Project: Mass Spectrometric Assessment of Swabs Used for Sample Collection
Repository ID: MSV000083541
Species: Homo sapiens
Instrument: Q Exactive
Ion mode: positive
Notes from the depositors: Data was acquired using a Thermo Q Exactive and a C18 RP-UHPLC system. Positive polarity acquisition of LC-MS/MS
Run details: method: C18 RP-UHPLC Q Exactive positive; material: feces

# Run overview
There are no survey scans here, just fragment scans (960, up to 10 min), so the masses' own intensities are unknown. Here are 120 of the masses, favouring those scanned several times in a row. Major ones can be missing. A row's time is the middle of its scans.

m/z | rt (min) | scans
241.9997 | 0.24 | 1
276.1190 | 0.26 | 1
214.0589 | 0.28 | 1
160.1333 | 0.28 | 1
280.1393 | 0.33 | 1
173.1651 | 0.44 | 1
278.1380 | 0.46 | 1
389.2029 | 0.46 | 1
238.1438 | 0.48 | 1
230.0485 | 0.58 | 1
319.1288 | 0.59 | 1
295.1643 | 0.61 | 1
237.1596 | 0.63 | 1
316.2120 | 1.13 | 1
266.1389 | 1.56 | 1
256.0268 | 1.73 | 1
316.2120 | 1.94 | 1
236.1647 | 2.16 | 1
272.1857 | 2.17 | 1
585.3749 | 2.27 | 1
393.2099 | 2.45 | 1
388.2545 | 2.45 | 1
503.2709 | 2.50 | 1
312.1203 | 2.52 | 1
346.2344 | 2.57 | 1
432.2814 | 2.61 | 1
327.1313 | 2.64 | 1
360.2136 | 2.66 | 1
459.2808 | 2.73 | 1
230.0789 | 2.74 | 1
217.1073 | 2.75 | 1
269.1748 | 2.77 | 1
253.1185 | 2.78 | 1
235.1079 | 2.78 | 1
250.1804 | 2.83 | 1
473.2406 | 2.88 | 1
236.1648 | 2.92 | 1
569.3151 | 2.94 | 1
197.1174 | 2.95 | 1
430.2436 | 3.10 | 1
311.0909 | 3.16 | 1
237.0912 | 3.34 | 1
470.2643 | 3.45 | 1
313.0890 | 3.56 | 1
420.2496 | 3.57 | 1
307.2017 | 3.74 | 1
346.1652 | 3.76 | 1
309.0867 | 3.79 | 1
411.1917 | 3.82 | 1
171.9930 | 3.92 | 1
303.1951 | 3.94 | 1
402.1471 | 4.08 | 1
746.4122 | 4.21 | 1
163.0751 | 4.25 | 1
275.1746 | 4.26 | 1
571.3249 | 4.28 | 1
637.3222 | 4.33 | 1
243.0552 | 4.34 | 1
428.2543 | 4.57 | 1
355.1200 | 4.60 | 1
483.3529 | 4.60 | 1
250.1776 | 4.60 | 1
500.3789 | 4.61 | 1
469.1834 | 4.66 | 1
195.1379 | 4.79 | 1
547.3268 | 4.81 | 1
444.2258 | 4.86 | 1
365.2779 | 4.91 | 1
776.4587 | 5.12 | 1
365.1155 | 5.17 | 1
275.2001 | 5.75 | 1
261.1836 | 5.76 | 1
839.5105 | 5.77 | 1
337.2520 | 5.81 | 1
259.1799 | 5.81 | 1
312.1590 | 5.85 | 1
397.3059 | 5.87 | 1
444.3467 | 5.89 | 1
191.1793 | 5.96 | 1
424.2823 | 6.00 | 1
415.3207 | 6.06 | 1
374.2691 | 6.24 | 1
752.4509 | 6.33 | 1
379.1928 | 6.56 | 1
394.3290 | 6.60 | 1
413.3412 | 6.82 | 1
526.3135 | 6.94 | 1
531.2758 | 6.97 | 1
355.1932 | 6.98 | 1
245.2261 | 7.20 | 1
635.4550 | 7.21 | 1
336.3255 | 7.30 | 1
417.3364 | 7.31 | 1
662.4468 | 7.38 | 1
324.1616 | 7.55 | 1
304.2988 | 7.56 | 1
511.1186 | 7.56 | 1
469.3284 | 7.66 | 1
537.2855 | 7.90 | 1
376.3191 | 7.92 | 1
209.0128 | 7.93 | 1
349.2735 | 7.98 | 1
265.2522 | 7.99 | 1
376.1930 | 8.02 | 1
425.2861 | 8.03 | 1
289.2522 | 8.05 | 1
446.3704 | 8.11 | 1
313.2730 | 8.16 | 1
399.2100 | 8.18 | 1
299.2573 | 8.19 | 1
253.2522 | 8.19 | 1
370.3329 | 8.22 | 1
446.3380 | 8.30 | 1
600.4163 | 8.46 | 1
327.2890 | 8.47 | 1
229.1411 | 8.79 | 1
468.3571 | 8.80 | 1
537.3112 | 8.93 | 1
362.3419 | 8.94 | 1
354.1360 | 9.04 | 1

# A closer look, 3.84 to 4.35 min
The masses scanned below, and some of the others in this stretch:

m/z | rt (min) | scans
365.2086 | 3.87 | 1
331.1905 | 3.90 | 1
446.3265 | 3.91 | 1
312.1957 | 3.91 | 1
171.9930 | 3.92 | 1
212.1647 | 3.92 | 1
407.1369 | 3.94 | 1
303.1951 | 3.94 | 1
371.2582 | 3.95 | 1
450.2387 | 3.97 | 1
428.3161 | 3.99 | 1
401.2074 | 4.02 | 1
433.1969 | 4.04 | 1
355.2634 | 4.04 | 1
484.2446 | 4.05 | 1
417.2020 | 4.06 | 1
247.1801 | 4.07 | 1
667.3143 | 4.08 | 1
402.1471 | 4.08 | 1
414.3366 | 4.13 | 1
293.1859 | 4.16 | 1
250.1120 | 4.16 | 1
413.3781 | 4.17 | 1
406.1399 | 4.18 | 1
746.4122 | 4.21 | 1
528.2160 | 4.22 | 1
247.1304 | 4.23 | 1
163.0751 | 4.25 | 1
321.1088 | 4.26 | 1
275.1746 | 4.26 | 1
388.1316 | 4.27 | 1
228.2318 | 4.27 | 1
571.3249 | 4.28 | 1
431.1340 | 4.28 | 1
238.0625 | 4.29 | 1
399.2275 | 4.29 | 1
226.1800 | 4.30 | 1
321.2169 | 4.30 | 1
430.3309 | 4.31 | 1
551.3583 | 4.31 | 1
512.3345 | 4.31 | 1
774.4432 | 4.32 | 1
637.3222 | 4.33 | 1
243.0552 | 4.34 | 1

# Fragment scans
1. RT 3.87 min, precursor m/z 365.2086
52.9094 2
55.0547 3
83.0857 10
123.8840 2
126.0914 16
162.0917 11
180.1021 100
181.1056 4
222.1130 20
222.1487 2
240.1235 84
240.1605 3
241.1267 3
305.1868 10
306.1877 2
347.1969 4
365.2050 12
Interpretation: Candidate ion formulas, none certain: C19H29N2O5+ 0.33. Mass differences fit C2H4O2 to 305.1868. Low-mass fragments fit 83.0857 C6H11+.

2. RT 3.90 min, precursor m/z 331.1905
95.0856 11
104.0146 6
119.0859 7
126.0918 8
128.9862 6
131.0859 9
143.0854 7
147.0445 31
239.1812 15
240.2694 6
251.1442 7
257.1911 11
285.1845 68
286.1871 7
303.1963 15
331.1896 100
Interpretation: The ion is C20H27O4+.
Fragment ions: 331.1896 = precursor; 303.1963 = C19H27O3+ (CO lost); 285.1845 = C19H25O2+ (CH2O2 lost); 257.1911 = C18H25O+ (C2H2O3 lost); 251.1442 = C18H19O+; 147.0445 = C9H7O2+; 143.0854 = C11H11+; 131.0859 = C10H11+; 119.0859 = C9H11+; 95.0856 = C7H11+

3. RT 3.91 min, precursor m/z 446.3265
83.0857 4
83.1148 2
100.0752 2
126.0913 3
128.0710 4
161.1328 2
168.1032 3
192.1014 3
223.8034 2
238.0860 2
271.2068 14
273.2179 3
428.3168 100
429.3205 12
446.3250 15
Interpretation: The ion is C27H44NO4+. Class: Steroids and steroid derivatives.
Fragment ions: 446.3250 = precursor; 428.3168 = C27H42NO3+ (H2O lost); 271.2068 = C19H27O+; 128.0710 = C6H10NO2+; 83.0857 = C6H11+

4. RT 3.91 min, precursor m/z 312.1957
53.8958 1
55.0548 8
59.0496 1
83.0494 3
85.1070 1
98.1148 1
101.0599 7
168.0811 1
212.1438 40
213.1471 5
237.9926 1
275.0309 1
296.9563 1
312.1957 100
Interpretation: The ion is C20H26NO2+.
Fragment ions: 312.1957 = precursor; 212.1438 = C15H18N+; 101.0599 = C5H9O2+; 83.0494 = C5H7O+; 55.0548 = C4H7+

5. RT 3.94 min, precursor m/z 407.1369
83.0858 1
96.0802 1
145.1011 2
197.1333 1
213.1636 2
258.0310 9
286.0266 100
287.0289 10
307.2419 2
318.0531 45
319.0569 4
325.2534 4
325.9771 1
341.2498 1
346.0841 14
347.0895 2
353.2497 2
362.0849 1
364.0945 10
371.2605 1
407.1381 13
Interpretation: [M+H]+ of C20H23ClN2O5, probably Amlodipine metabolite M9, CCOC(=O)c1c(COCCN)nc(C)c(C(=O)OC)c1-c1ccccc1Cl. Much of the strong signal is not assigned to this ion.

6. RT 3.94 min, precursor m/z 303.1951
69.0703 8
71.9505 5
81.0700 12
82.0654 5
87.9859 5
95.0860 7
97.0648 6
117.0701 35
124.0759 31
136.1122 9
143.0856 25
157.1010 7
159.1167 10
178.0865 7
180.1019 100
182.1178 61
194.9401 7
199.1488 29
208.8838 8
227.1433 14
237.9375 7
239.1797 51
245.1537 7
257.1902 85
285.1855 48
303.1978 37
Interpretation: Best ion formula, uncertain: C19H27O3+.
Fragment ions: 303.1978 = precursor; 285.1855 = C19H25O2+ (H2O lost); 257.1902 = C18H25O+ (CH2O2 lost); 245.1537 = C16H21O2+ (C3H6O lost); 239.1797 = C18H23+ (CH2O2 + H2O lost); 227.1433 = C16H19O+ (C3H8O2 lost); 199.1488 = C15H19+; 159.1167 = C12H15+; 157.1010 = C12H13+; 143.0856 = C11H11+; 117.0701 = C9H9+; 97.0648 = C6H9O+; 95.0860 = C7H11+; 81.0700 = C6H9+; 69.0703 = C5H9+
Candidates for C19H26O3 [M+H]+, with the chance of each: CC12CCCC3(COC1=O)C1CCC4CC1(CCC23)CC4=O (0.13); C=C1C2C3(C)CCCC2(COC3=O)C2CCC3CC12CC3O (0.05); CC12CCCC3(OC1=O)C2CCC12CC(=O)C(CCC13C)C2 (0.05); other (0.77)

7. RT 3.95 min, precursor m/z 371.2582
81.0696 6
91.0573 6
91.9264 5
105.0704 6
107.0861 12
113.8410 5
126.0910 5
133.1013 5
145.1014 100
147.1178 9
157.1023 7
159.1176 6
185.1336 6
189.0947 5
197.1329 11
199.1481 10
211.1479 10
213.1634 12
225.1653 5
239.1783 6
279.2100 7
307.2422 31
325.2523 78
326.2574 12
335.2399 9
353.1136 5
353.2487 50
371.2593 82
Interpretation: The ion is C24H35O3+.
Fragment ions: 371.2593 = precursor; 353.2487 = C24H33O2+ (H2O lost); 325.2523 = C23H33O+ (CH2O2 lost); 307.2422 = C23H31+ (CH2O2 + H2O lost); 279.2100 = C21H27+ (C3H8O3 lost); 239.1783 = C18H23+; 225.1653 = C17H21+; 213.1634 = C16H21+; 211.1479 = C16H19+; 199.1481 = C15H19+; 197.1329 = C15H17+; 185.1336 = C14H17+; 159.1176 = C12H15+; 157.1023 = C12H13+; 147.1178 = C11H15+; 145.1014 = C11H13+; 133.1013 = C10H13+; 107.0861 = C8H11+; 105.0704 = C8H9+; 81.0696 = C6H9+

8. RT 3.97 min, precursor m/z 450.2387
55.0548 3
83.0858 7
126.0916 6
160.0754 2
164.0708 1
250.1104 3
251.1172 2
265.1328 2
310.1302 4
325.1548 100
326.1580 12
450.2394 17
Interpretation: Best ion formula, uncertain: C26H32N3O4+.
Fragment ions: 450.2394 = precursor; 325.1548 = C19H21N2O3+; 126.0916 = C7H12NO+; 83.0858 = C6H11+

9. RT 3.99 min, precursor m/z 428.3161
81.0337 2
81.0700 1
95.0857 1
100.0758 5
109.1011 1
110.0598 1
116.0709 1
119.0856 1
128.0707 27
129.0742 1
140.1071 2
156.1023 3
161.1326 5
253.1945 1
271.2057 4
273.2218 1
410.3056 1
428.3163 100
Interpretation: Ion C27H42NO3+, likely [M+H]+ of C27H41NO3; structure open.
Fragment ions: 428.3163 = precursor; 271.2057 = C19H27O+; 161.1326 = C12H17+; 156.1023 = C8H14NO2+; 140.1071 = C8H14NO+; 128.0707 = C6H10NO2+; 100.0758 = C5H10NO+; 81.0337 = C5H5O+

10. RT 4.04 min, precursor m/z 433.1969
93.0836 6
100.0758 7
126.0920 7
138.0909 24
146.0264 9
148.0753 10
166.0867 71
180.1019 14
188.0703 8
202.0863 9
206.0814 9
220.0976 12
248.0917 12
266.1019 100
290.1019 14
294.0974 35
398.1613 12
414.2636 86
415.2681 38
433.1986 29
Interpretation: Ion C22H29N2O7+, likely [M+H]+ of C22H28N2O7; structure open. A better scan would help confirm this.
Fragment ions: 433.1986 = precursor; 398.1613 = C22H24NO6+ (H2O + NH3 lost); 294.0974 = C14H16NO6+; 290.1019 = C15H16NO5+; 266.1019 = C13H16NO5+; 248.0917 = C13H14NO4+; 220.0976 = C12H14NO3+; 206.0814 = C11H12NO3+; 202.0863 = C12H12NO2+; 188.0703 = C11H10NO2+; 180.1019 = C10H14NO2+; 166.0867 = C9H12NO2+; 148.0753 = C9H10NO+; 138.0909 = C8H12NO+; 126.0920 = C7H12NO+; 100.0758 = C5H10NO+
Candidates for C22H28N2O7 [M+H]+, with the chance of each: CCOC(=O)c1c(C)[nH]c(C(=O)COC(=O)C(C)N2C(=O)C3CCCCC3C2=O)c1C (0.15); CCOC(=O)c1[nH]c(C)c(C(=O)COC(=O)C(C)N2C(=O)C3CCCCC3C2=O)c1C (0.04); other (0.81)

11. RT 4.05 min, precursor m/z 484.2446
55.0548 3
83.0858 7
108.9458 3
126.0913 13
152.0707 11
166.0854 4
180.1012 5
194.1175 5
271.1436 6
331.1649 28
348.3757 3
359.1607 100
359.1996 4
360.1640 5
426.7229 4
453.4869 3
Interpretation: The ion is C26H34N3O6+.
Fragment ions: 359.1607 = C19H23N2O5+; 331.1649 = C18H23N2O4+; 271.1436 = C16H19N2O2+; 194.1175 = C11H16NO2+; 180.1012 = C10H14NO2+; 152.0707 = C8H10NO2+; 126.0913 = C7H12NO+; 83.0858 = C6H11+

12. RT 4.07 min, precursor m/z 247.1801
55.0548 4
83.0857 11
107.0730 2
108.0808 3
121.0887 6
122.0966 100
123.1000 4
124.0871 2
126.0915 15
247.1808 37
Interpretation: The ion is C15H23N2O+.
Fragment ions: 247.1808 = precursor; 126.0915 = C7H12NO+; 122.0966 = C8H12N+; 83.0857 = C6H11+; 55.0548 = C4H7+

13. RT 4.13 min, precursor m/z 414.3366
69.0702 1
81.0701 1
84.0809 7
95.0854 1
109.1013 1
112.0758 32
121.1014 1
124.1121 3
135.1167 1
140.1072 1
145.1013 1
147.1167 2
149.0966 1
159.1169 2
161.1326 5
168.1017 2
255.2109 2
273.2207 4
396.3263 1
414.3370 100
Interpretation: Ion C27H44NO2+, likely [M+H]+ of C27H43NO2; structure open.
Fragment ions: 414.3370 = precursor; 273.2207 = C19H29O+; 255.2109 = C19H27+; 168.1017 = C9H14NO2+; 161.1326 = C12H17+; 159.1169 = C12H15+; 147.1167 = C11H15+; 135.1167 = C10H15+; 124.1121 = C8H14N+; 112.0758 = C6H10NO+; 84.0809 = C5H10N+; 69.0702 = C5H9+
Candidates for C27H43NO2 [M+H]+, with the chance of each: CC1C=CC2(NC1)OC1CC3C4CCC5CC(O)CCC5(C)C4CCC3(C)C1C2C (in silico) (0.11); CC1CNC2=C(C1)OC1CC3C4CCC5CC(O)CCC5(C)C4CCC3(C)C1C2C (0.06); CC1CN=C(C(C)C2CCC3C4CCC5CC(O)CCC5(C)C4CCC23C)C(=O)C1 (0.05); other (0.78)

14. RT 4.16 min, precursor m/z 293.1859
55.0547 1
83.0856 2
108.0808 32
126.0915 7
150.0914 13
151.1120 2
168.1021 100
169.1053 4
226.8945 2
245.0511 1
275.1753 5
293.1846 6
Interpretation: The ion is C16H25N2O3+.
Fragment ions: 293.1846 = precursor; 275.1753 = C16H23N2O2+ (H2O lost); 168.1021 = C9H14NO2+; 150.0914 = C9H12NO+; 126.0915 = C7H12NO+; 108.0808 = C7H10N+

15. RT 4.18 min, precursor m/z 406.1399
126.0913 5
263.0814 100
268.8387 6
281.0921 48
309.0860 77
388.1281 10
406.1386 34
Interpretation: Ion C22H20N3O5+, likely [M+H]+ of C22H19N3O5; structure open.
Fragment ions: 406.1386 = precursor; 388.1281 = C22H18N3O4+ (H2O lost); 309.0860 = C17H13N2O4+ (C5H7NO lost); 281.0921 = C16H13N2O3+; 263.0814 = C16H11N2O2+; 126.0913 = C7H12NO+
Candidates for C22H19N3O5 [M+H]+, with the chance of each: O=C(O)C1CCCN1C(=O)c1cc2c([nH]c3ccccc32)c(-c2ccc(CO)o2)n1 (in silico) (0.21); other (0.79)

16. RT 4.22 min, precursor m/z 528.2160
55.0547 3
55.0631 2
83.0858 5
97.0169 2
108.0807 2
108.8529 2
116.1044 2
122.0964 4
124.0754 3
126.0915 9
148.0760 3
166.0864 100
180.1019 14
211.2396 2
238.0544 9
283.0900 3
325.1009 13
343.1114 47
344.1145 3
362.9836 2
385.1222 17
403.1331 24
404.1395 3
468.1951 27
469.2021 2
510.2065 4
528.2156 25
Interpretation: Candidate ion formulas, none certain: C28H35NO7P+ 0.72; C27H34N3O6S+ 0.19. If right, neutral C28H34NO7P, [M+H]+. Under C28H35NO7P+: assigned product ions: 468.1951 C26H31NO5P+, 403.1331 C21H24O6P+, 385.1222 C21H22O5P+, 343.1114 C19H20O4P+, 325.1009 C19H18O3P+, 180.1019 C10H14NO2+, 166.0864 C9H12NO2+, 126.0915 C7H12NO+, 122.0964 C8H12N+, 83.0858 C6H11+. Mass differences fit C2H4O2 to 468.1951.

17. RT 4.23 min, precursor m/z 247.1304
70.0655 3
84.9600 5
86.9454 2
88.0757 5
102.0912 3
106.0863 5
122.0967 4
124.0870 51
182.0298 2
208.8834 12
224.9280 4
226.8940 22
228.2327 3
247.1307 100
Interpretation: The ion is C13H20NaO3+. Another ion of the same compound would help confirm this.

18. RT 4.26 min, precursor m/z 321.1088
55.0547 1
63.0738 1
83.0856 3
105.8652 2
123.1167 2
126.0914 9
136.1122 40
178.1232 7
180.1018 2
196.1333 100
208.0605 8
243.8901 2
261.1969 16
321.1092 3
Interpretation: The ion is C18H18NaO4+. Another ion of the same compound would help confirm this. Much of the strong signal is not assigned to this ion.

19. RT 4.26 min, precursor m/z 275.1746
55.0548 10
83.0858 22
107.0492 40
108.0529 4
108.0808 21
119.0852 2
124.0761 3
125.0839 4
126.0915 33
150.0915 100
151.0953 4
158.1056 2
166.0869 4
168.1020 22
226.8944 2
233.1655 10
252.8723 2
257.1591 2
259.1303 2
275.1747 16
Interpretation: Best ion formula, uncertain: C16H23N2O2+.
Fragment ions: 275.1747 = precursor; 233.1655 = C14H21N2O+ (C2H2O lost); 168.1020 = C9H14NO2+; 150.0915 = C9H12NO+; 126.0915 = C7H12NO+; 108.0808 = C7H10N+; 107.0492 = C7H7O+; 83.0858 = C6H11+; 55.0548 = C4H7+

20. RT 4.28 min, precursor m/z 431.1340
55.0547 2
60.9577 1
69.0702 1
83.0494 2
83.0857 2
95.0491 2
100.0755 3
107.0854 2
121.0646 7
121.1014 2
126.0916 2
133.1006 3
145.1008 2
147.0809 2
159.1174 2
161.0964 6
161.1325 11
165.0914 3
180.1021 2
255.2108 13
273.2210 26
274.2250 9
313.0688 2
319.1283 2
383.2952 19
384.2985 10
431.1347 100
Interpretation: The ion is C20H25ClN2NaO5+. Another ion of the same compound would help confirm this.

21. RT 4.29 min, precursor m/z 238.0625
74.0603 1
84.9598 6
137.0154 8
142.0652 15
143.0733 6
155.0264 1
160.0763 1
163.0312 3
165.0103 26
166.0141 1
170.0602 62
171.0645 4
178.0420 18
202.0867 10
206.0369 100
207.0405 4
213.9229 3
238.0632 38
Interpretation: Ion C12H13ClNO2+, likely [M+H]+ of C12H12ClNO2; structure open.
Fragment ions: 238.0632 = precursor; 206.0369 = C11H9ClNO+ (CH4O lost); 202.0867 = C12H12NO2+ (HCl lost); 178.0420 = C10H9ClN+ (C2H4O2 lost); 170.0602 = C11H8NO+; 165.0103 = C9H6ClO+ (C3H7NO lost); 142.0652 = C10H8N+ (C2H5ClO2 lost); 137.0154 = C8H6Cl+

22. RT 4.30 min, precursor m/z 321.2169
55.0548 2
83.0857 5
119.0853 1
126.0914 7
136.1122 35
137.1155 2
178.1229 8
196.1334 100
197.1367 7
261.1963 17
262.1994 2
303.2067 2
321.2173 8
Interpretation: Best ion formula, uncertain: C18H29N2O3+.
Fragment ions: 321.2173 = precursor; 261.1963 = C16H25N2O+ (C2H4O2 lost); 196.1334 = C11H18NO2+; 178.1229 = C11H16NO+; 136.1122 = C9H14N+; 126.0914 = C7H12NO+; 83.0857 = C6H11+

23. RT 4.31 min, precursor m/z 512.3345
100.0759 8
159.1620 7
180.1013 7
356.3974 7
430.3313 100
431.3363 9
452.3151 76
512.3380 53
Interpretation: Ion C29H47NNaO5+, likely [M+Na]+ of C29H47NO5; structure open.
Fragment ions: 512.3380 = precursor; 452.3151 = C27H43NNaO3+ (C2H4O2 lost); 180.1013 = C10H14NO2+; 100.0759 = C5H10NO+
Candidates for C29H47NO5 [M+Na]+, with the chance of each: CC(=O)OC1CC(CO)CNC12OC1CC3C4CCC5CC(O)CCC5(C)C4CCC3(C)C1C2C (in silico) (0.09); CC(=O)OC1CCC2(C)C(CCC3C2CCC2(C)C3CC3OC4(NCC(CO)CC4O)C(C)C32)C1 (in silico) (0.06); other (0.85)

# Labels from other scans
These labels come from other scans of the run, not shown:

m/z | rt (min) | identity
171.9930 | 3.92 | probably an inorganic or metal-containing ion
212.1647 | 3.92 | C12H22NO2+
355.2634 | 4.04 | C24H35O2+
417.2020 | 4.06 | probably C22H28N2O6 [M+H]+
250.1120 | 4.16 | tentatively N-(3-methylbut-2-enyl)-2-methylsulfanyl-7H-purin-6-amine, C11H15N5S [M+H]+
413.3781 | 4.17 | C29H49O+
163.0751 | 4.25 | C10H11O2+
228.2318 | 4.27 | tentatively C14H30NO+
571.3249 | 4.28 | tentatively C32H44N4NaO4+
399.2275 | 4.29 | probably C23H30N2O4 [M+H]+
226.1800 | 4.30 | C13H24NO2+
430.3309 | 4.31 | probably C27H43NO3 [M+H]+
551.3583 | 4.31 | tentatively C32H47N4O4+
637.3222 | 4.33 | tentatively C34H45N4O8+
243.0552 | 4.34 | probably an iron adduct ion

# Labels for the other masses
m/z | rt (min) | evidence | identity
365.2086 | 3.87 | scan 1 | unknown
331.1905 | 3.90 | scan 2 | C20H27O4+
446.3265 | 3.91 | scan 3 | C27H44NO4+
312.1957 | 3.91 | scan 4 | C20H26NO2+
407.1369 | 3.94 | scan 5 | likely Amlodipine metabolite M9, C20H23ClN2O5 [M+H]+ (the spectrum may be mixed)
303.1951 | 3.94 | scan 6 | tentatively C19H27O3+
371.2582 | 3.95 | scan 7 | C24H35O3+
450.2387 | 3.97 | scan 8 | tentatively C26H32N3O4+
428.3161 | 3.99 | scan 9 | probably C27H41NO3 [M+H]+
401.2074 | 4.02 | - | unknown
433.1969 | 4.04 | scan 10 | probably C22H28N2O7 [M+H]+
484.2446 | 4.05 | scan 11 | C26H34N3O6+
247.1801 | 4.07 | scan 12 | C15H23N2O+
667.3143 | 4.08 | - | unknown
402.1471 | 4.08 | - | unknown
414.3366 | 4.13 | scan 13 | probably C27H43NO2 [M+H]+
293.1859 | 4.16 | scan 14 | C16H25N2O3+
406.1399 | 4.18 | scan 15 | probably C22H19N3O5 [M+H]+
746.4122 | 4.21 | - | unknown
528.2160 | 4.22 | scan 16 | unknown
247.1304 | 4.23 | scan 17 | probably C13H20NaO3+
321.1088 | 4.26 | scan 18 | probably C18H18NaO4+ (the spectrum may be mixed)
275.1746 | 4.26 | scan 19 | tentatively C16H23N2O2+
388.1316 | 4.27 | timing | probably [M+H-H2O]+ of the molecule that gives 406.1399 (C22H19N3O5)
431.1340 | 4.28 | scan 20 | probably C20H25ClN2NaO5+
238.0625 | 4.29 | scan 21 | probably C12H12ClNO2 [M+H]+
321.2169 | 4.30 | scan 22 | tentatively C18H29N2O3+
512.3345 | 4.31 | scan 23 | probably C29H47NO5 [M+Na]+
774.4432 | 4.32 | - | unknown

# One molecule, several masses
- At 4.18 min, 2 masses probably come from one molecule, C22H19N3O5: 406.1399 [M+H]+ and 388.1316 [M+H-H2O]+.